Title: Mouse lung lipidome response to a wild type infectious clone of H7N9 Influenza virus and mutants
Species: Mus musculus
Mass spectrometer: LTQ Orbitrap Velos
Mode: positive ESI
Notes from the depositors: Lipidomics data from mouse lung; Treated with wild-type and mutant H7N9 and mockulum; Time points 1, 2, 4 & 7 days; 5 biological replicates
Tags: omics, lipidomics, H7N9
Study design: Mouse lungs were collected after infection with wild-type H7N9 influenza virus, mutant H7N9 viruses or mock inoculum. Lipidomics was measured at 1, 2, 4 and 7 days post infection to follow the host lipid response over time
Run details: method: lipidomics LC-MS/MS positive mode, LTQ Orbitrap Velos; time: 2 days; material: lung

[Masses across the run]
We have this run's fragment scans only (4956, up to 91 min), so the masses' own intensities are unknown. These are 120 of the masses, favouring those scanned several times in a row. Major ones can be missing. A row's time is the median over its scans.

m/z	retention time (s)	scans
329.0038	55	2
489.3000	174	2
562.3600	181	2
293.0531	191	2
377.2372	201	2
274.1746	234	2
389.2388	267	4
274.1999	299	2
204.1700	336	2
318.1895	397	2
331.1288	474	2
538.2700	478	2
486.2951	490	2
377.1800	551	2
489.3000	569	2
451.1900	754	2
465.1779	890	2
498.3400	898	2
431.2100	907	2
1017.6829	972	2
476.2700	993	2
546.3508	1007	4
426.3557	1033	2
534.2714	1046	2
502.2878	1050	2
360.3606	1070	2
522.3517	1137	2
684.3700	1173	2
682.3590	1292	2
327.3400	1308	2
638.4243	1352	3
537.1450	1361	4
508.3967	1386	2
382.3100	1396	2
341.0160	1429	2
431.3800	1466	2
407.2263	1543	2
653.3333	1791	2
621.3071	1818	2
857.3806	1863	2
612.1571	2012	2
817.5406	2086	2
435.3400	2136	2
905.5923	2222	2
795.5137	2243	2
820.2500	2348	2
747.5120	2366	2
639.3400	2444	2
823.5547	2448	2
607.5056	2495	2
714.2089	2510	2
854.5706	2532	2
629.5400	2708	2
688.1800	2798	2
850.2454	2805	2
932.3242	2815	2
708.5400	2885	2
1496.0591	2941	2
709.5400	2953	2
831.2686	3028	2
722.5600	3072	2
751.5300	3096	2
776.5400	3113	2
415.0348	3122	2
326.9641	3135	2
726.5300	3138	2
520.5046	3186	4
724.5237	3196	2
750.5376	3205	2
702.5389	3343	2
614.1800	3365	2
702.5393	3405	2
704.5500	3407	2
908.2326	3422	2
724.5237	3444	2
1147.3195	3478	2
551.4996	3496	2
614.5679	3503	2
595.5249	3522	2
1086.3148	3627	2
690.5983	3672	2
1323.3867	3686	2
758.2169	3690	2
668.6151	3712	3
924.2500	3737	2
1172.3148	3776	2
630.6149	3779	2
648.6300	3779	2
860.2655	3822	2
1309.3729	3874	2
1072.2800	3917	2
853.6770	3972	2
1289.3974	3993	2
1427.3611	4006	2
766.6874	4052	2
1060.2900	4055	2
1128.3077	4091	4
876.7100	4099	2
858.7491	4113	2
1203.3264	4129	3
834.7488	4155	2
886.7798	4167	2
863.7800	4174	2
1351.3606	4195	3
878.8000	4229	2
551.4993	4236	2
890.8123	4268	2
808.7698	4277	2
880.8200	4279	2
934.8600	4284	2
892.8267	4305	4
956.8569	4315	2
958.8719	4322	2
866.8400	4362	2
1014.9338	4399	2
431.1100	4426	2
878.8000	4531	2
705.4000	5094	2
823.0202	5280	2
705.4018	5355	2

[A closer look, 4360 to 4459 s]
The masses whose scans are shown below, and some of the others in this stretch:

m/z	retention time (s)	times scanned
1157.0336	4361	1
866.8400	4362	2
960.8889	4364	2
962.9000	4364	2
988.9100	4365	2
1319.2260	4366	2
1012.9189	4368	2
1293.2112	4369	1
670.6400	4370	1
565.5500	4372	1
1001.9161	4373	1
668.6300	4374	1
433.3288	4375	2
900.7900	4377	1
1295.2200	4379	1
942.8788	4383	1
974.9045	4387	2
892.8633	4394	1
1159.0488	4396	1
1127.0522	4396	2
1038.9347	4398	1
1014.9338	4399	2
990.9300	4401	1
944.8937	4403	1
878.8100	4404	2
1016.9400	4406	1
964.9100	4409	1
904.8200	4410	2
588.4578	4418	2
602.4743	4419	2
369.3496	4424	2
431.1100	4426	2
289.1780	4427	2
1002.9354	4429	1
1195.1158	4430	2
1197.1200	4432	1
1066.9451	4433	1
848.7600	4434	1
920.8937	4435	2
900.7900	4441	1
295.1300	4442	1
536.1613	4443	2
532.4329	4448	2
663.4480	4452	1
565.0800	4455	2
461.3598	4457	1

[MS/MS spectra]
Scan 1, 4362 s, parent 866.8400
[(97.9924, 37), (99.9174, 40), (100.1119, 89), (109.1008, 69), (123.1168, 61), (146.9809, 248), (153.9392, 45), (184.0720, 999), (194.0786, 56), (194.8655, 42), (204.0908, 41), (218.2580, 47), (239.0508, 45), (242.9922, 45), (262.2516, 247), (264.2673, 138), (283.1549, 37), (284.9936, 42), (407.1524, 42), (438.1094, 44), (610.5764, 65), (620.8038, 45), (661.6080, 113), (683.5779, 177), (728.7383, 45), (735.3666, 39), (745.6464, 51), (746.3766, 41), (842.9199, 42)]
Small ions: 123.1168 C9H15+, 109.1008 C8H13+, 100.1119 C6H14N+.

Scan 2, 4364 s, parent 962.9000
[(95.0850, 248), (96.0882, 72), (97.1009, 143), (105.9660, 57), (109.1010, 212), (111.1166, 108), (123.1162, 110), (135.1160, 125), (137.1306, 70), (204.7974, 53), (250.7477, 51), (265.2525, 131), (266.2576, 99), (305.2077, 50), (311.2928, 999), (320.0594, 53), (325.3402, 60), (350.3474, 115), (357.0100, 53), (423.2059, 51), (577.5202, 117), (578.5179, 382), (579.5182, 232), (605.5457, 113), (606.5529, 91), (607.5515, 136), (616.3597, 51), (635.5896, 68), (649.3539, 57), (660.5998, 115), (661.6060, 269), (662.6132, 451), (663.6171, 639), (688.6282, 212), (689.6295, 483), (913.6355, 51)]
Best ion formula, uncertain: C61H118NO6+. The selected precursor is its M+2 isotope peak. Estimated probability 0.77.

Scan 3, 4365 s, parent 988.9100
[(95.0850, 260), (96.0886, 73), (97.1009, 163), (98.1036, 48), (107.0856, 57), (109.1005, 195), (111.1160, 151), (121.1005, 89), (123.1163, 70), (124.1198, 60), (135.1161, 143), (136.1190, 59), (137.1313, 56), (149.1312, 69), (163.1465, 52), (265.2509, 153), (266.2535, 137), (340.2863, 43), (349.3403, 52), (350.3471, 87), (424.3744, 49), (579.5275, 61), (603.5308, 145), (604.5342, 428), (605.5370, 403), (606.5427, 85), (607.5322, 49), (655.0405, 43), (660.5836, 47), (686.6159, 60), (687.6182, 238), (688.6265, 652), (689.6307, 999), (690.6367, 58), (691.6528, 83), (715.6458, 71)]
Best ion formula, uncertain: C63H120NO6+. The selected precursor is its M+2 isotope peak. Estimated probability 0.72.

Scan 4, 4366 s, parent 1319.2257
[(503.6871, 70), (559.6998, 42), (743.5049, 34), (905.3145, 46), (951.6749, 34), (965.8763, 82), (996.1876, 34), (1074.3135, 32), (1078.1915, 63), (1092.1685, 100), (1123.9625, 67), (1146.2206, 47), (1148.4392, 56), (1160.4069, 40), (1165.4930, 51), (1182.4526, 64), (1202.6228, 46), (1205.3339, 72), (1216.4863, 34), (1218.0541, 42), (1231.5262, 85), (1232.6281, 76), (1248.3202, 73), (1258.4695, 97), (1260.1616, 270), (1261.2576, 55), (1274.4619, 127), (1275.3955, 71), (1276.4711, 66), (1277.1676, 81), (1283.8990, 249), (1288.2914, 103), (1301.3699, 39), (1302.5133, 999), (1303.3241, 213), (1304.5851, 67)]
Best ion formula, uncertain: C90H160NO4+. This ion alone may not settle the call. Much of the strong signal is not assigned to this ion.

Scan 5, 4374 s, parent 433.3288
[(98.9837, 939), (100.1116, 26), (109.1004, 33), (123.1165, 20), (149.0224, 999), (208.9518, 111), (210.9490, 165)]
Best ion formula, uncertain: C27H45O4+. Much of the strong signal is not assigned to this ion.

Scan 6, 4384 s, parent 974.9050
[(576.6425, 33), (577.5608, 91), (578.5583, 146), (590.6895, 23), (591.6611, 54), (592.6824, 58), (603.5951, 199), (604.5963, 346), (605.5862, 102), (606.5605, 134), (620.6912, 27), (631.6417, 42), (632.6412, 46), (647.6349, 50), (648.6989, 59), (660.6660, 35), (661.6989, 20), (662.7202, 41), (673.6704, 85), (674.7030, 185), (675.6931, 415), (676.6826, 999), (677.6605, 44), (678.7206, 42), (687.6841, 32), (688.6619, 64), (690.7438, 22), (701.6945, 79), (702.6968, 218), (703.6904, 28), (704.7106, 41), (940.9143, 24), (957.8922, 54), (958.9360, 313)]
Best ion formula, uncertain: C62H120NO6+.

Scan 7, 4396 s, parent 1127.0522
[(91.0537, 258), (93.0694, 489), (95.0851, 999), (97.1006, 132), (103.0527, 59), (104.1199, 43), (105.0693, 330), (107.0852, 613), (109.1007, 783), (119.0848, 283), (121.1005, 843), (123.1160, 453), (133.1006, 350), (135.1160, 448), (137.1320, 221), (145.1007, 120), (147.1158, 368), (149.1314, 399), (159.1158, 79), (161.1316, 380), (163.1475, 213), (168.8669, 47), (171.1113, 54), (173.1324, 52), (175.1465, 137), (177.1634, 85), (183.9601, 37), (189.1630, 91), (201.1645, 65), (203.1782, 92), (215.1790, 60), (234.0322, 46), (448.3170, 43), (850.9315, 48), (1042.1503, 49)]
Best ion formula, uncertain: C80H136NO+. Estimated probability 0.62.
Structure candidates for C80H132O [M+NH4]+, most likely first:
  Dolichol-16, CC(C)=CCCC(C)=CCCC(C)=CCCC(C)=CCCC(C)=CCCC(C)=CCCC(C)=CCCC(C)=CCCC(C)=CCCC(C)=CCCC(C)=CCCC(C)=CCCC(C)=CCCC(C)=CCCC(C)=CCCC(C)CCO: 0.29
  not listed: 0.71
Fragment ions:
  215.1790 = C16H23+
  203.1782 = C15H23+
  189.1630 = C14H21+
  177.1634 = C13H21+
  175.1465 = C13H19+
  173.1324 = C13H17+
  163.1475 = C12H19+
  161.1316 = C12H17+
  159.1158 = C12H15+
  149.1314 = C11H17+
  147.1158 = C11H15+
  145.1007 = C11H13+
  137.1320 = C10H17+
  135.1160 = C10H15+
  133.1006 = C10H13+
  123.1160 = C9H15+
  121.1005 = C9H13+
  119.0848 = C9H11+
  109.1007 = C8H13+
  107.0852 = C8H11+
  105.0693 = C8H9+
  97.1006 = C7H13+
  95.0851 = C7H11+
  93.0694 = C7H9+
  91.0537 = C7H7+

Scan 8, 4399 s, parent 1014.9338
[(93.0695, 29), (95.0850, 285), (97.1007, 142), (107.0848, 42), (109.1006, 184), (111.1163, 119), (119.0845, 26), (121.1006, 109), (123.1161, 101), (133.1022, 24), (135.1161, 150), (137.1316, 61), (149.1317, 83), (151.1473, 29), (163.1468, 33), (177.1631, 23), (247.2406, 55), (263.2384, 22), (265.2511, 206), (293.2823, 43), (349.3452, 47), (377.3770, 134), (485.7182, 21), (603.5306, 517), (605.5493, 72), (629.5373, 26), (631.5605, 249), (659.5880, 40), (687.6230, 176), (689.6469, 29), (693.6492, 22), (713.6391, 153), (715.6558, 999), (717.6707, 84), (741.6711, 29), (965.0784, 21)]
Lipid: TG 62:3 (C65H120O6, [M+NH4]+). Only the total of carbons and double bonds is known.
Fragment ions:
  717.6707 = C47H89O4+
  715.6558 = C47H87O4+
  713.6391 = C47H85O4+
  687.6230 = C45H83O4+
  631.5605 = C41H75O4+
  605.5493 = C39H73O4+
  603.5306 = C39H71O4+
  377.3770 = C26H49O+
  349.3452 = C24H45O+
  293.2823 = C20H37O+
  265.2511 = C18H33O+
  247.2406 = C18H31+
  149.1317 = C11H17+
  137.1316 = C10H17+
  135.1161 = C10H15+
  123.1161 = C9H15+
  121.1006 = C9H13+
  111.1163 = C8H15+
  109.1006 = C8H13+
  107.0848 = C8H11+
  97.1007 = C7H13+
  95.0850 = C7H11+

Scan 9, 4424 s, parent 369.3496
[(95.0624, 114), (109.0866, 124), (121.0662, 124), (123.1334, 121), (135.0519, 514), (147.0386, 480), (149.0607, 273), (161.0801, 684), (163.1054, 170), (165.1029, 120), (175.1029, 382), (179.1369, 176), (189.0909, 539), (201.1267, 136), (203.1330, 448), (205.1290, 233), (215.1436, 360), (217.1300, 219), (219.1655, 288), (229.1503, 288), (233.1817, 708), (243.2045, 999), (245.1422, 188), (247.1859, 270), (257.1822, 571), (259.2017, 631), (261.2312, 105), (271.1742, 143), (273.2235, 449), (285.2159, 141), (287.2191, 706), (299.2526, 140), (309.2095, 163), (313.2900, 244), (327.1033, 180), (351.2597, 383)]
Composition C27H45+; not identified further. This scan alone may not settle the call. Much of the strong signal is not assigned to this ion.

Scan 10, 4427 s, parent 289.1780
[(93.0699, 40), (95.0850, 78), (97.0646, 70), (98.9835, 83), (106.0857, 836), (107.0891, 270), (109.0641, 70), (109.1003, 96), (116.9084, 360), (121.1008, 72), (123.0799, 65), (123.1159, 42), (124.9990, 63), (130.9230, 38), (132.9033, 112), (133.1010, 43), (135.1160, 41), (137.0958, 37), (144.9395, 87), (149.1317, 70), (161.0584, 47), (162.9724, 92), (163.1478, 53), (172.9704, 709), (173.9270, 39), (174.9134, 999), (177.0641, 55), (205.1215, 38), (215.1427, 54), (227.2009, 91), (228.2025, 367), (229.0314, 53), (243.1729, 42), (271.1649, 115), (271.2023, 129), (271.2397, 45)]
Best ion formula, uncertain: C18H25O3+. This spectrum alone may not be enough to confirm it. Much of the strong signal is not assigned to this ion.

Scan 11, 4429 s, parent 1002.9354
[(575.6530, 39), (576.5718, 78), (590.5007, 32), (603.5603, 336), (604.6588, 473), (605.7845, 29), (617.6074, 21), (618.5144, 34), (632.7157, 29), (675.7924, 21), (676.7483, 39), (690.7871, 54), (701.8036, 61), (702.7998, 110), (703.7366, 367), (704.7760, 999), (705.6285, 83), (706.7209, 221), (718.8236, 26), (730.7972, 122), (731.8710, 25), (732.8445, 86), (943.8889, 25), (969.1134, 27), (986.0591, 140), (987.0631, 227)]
Best ion formula, uncertain: C64H124NO6+.

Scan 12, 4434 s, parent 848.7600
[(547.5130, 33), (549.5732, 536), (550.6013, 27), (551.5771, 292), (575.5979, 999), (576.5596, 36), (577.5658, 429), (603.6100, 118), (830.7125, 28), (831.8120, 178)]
Best ion formula, uncertain: C53H102NO6+. This scan alone may not settle the call.

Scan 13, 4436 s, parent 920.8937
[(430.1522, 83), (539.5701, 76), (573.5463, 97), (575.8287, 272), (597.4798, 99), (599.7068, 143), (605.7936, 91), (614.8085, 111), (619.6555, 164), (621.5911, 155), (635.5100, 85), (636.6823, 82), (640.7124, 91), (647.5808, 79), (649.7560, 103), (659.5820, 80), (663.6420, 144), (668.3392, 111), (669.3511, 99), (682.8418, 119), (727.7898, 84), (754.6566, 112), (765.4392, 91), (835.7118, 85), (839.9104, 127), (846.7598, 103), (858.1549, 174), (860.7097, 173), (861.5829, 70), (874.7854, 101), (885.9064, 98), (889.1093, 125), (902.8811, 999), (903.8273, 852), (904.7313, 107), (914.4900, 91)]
Best ion formula, uncertain: C59H118NO5+.

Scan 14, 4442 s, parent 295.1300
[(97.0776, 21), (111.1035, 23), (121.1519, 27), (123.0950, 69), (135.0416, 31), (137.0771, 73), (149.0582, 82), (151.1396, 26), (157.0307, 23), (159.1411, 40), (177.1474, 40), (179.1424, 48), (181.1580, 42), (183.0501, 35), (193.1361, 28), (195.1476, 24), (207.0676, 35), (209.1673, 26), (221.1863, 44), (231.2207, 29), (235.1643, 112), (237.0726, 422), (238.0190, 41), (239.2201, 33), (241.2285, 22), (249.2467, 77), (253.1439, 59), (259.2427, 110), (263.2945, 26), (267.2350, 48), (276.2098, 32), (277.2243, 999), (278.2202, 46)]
Best ion formula, uncertain: C19H19O3+. This spectrum alone may not be enough to confirm it. Much of the strong signal is not assigned to this ion.

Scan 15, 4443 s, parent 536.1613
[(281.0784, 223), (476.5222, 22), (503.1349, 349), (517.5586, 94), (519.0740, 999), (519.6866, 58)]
Likely siloxane background ion. This scan alone may not settle the call. Estimated probability 0.93.

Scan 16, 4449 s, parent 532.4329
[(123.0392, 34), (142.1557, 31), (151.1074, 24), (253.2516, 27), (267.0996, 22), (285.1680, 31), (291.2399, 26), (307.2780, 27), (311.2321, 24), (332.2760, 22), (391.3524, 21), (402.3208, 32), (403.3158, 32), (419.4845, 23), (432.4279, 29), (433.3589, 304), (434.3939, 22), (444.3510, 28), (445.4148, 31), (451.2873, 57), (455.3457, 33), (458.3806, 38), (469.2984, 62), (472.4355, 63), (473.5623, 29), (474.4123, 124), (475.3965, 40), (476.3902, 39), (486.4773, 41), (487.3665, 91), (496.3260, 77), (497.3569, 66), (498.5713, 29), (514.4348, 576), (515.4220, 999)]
Best ion formula, uncertain: C33H58NO4+. Much of the strong signal is not assigned to this ion.

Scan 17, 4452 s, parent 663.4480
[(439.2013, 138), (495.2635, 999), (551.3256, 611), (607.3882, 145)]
[M+H]+ of C42H63O4P, probably Tris(2,4-di-tert-butylphenyl)phosphate, CC(C)(C)c1ccc(OP(=O)(Oc2ccc(C(C)(C)C)cc2C(C)(C)C)Oc2ccc(C(C)(C)C)cc2C(C)(C)C)c(C(C)(C)C)c1. Estimated probability 0.80. Likely class: Organic phosphoric acids and derivatives.
Structure candidates for C42H63O4P [M+H]+, most likely first:
  Tris(2,4-di-tert-butylphenyl)phosphate, CC(C)(C)c1ccc(OP(=O)(Oc2ccc(C(C)(C)C)cc2C(C)(C)C)Oc2ccc(C(C)(C)C)cc2C(C)(C)C)c(C(C)(C)C)c1: 0.80
  tris(3,5-ditert-butylphenyl) phosphate, CC(C)(C)c1cc(OP(=O)(Oc2cc(C(C)(C)C)cc(C(C)(C)C)c2)Oc2cc(C(C)(C)C)cc(C(C)(C)C)c2)cc(C(C)(C)C)c1: 0.04
  not listed: 0.16
Fragment ions:
  607.3882 = C38H56O4P+
  551.3256 = C34H48O4P+
  495.2635 = C30H40O4P+
  439.2013 = C26H32O4P+

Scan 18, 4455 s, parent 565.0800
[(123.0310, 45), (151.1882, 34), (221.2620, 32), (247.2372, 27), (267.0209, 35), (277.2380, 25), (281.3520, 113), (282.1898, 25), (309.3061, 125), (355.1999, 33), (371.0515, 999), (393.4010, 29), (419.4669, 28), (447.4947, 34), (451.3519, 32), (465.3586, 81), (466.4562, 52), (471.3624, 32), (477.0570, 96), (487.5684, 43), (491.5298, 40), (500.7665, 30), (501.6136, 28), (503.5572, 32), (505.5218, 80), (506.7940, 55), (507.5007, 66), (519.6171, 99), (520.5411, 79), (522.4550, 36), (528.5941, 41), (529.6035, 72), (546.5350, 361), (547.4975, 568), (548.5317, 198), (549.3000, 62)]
Best ion formula, uncertain: C16H27N2O16P2+. This scan alone may not settle the call.

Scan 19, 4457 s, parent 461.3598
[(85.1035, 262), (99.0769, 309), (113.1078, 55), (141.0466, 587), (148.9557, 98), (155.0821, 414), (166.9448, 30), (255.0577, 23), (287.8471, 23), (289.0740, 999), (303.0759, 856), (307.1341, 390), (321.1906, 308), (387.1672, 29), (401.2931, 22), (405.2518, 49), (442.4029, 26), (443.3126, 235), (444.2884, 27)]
Composition C29H49O4+; not identified further. This scan alone may not settle the call. Much of the strong signal is not assigned to this ion.

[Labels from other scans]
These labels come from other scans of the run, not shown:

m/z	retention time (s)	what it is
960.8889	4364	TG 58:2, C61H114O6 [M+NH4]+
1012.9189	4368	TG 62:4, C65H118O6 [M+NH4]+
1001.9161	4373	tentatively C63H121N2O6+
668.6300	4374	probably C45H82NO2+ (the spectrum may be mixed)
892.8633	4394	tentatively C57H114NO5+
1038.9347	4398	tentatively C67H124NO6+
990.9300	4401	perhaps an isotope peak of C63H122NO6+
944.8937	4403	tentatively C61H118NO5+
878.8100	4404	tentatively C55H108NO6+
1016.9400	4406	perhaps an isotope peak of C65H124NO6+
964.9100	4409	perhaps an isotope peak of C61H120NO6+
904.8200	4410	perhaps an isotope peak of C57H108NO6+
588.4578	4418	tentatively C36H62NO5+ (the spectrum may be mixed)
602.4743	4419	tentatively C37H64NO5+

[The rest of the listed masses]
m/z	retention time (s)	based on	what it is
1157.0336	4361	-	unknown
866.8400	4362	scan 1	unknown
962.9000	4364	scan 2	perhaps an isotope peak of C61H118NO6+
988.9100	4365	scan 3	perhaps an isotope peak of C63H120NO6+
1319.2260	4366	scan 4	tentatively C90H160NO4+ (the spectrum may be mixed)
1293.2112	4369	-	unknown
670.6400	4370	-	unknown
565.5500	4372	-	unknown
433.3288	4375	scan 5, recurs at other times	tentatively C27H45O4+ (the spectrum may be mixed) (perhaps background, or a peak's tail)
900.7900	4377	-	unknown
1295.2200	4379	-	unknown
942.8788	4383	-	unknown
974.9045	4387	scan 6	tentatively C62H120NO6+
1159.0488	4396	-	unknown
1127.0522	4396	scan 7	tentatively C80H136NO+
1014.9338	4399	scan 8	TG 62:3, C65H120O6 [M+NH4]+
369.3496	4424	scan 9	probably C27H45+ (the spectrum may be mixed)
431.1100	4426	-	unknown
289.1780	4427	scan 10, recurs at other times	tentatively C18H25O3+ (the spectrum may be mixed) (perhaps background, or a peak's tail)
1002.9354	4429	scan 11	tentatively C64H124NO6+
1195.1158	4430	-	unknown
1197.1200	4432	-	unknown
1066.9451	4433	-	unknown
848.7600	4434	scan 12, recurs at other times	tentatively C53H102NO6+ (perhaps background, or a peak's tail)
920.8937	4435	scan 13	tentatively C59H118NO5+
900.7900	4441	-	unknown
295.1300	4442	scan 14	tentatively C19H19O3+ (the spectrum may be mixed)
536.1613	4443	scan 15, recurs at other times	probably a siloxane background ion (perhaps background, or a peak's tail)
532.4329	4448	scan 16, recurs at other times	tentatively C33H58NO4+ (the spectrum may be mixed) (perhaps background, or a peak's tail)
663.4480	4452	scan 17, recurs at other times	likely Tris(2,4-di-tert-butylphenyl)phosphate, C42H63O4P [M+H]+, usually a lab contaminant (perhaps background, or a peak's tail)
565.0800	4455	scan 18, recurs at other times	tentatively C16H27N2O16P2+ (perhaps background, or a peak's tail)
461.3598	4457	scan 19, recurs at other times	probably C29H49O4+ (the spectrum may be mixed) (perhaps background, or a peak's tail)